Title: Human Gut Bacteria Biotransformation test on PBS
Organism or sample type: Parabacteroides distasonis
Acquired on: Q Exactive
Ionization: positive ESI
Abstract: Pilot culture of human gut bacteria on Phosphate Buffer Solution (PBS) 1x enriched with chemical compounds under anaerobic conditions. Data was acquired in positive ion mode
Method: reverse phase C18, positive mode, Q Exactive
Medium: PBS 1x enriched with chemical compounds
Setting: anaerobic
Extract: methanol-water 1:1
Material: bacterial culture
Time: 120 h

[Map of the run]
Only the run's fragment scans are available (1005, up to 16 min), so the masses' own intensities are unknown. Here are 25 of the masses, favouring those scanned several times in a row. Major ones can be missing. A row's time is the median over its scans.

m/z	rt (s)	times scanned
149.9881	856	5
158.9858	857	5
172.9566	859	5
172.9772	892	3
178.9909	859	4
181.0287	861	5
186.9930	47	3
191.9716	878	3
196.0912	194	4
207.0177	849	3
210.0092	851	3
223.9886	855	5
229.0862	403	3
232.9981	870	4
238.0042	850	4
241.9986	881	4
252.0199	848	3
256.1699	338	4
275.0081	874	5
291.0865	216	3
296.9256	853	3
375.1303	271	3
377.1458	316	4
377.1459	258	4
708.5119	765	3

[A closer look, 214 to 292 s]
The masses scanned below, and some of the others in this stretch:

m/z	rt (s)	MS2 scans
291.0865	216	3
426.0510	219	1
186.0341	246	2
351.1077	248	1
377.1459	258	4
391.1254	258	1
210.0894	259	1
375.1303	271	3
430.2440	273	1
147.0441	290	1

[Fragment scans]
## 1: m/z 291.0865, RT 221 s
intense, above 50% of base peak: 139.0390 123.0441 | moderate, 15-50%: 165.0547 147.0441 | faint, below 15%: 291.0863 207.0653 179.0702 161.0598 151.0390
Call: Assigned product ions: 139.0390 C7H7O3+, 123.0441 C7H7O2+. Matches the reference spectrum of epicatechin. Formula C15H14O6, ion [M+H]+, structure Oc1cc(O)c2c(c1)OC(c1ccc(O)c(O)c1)C(O)C2. Alternative with the same formula: 3`,4,4`,5,7-Pentahydroxyflavan (Oc1cc(O)c2c(c1)OC(c1ccc(O)c(O)c1)CC2O). Class: Phenylpropanoids and polyketides > Flavonoids.

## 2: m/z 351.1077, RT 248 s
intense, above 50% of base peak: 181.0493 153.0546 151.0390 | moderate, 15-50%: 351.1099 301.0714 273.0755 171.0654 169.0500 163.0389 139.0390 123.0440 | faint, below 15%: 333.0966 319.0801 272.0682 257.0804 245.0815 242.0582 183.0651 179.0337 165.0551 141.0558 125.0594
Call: Assigned product ions: 301.0714 C16H13O6+, 181.0493 C9H9O4+, 153.0546 C8H9O3+, 151.0390 C8H7O3+. The ion is C17H19O8+.

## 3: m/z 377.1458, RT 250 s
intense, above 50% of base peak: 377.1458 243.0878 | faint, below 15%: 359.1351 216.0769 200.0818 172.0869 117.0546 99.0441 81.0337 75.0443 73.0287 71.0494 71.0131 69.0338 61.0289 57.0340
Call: [M+H]+ of Riboflavin (C17H20N4O6); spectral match. Cc1cc2nc3c(=O)[nH]c(=O)nc-3n(CC(O)C(O)C(O)CO)c2cc1C. Compound class: Organoheterocyclic compounds / Pteridines and derivatives.

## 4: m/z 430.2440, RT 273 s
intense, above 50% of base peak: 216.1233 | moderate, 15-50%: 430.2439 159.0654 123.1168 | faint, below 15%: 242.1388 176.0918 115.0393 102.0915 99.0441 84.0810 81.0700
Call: The ion is C21H36NO8+. Class: Carboxylic acids and derivatives.

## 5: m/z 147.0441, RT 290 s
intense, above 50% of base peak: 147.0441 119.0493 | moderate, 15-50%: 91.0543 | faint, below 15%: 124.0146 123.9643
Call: Fragments: 119.0493 C8H7O+, 91.0543 C7H7+. The ion is C9H7O2+.

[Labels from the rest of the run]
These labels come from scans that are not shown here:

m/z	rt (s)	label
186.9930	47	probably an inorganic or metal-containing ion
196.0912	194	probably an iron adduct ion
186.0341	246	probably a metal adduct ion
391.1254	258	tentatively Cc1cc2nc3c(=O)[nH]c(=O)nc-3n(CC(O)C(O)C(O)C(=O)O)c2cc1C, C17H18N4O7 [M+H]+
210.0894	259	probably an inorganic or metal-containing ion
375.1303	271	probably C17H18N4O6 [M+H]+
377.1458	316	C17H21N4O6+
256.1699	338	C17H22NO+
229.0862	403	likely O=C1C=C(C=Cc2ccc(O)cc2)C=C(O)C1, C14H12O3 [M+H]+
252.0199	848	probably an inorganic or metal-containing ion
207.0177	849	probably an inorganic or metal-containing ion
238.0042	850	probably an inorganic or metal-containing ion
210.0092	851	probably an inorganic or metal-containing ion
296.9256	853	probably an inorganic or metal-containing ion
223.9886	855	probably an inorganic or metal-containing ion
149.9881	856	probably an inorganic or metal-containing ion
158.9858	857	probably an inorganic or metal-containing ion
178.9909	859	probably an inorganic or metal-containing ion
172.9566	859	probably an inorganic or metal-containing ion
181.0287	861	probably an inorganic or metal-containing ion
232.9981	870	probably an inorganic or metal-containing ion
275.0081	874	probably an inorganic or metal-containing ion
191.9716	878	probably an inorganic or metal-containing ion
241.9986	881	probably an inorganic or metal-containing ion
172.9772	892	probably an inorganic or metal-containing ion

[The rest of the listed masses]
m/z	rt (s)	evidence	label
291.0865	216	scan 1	putatively epicatechin or an isomer, C15H14O6 [M+H]+
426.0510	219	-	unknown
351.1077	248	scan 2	C17H19O8+
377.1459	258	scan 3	putatively Riboflavin, C17H20N4O6 [M+H]+
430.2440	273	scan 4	C21H36NO8+
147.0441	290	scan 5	C9H7O2+
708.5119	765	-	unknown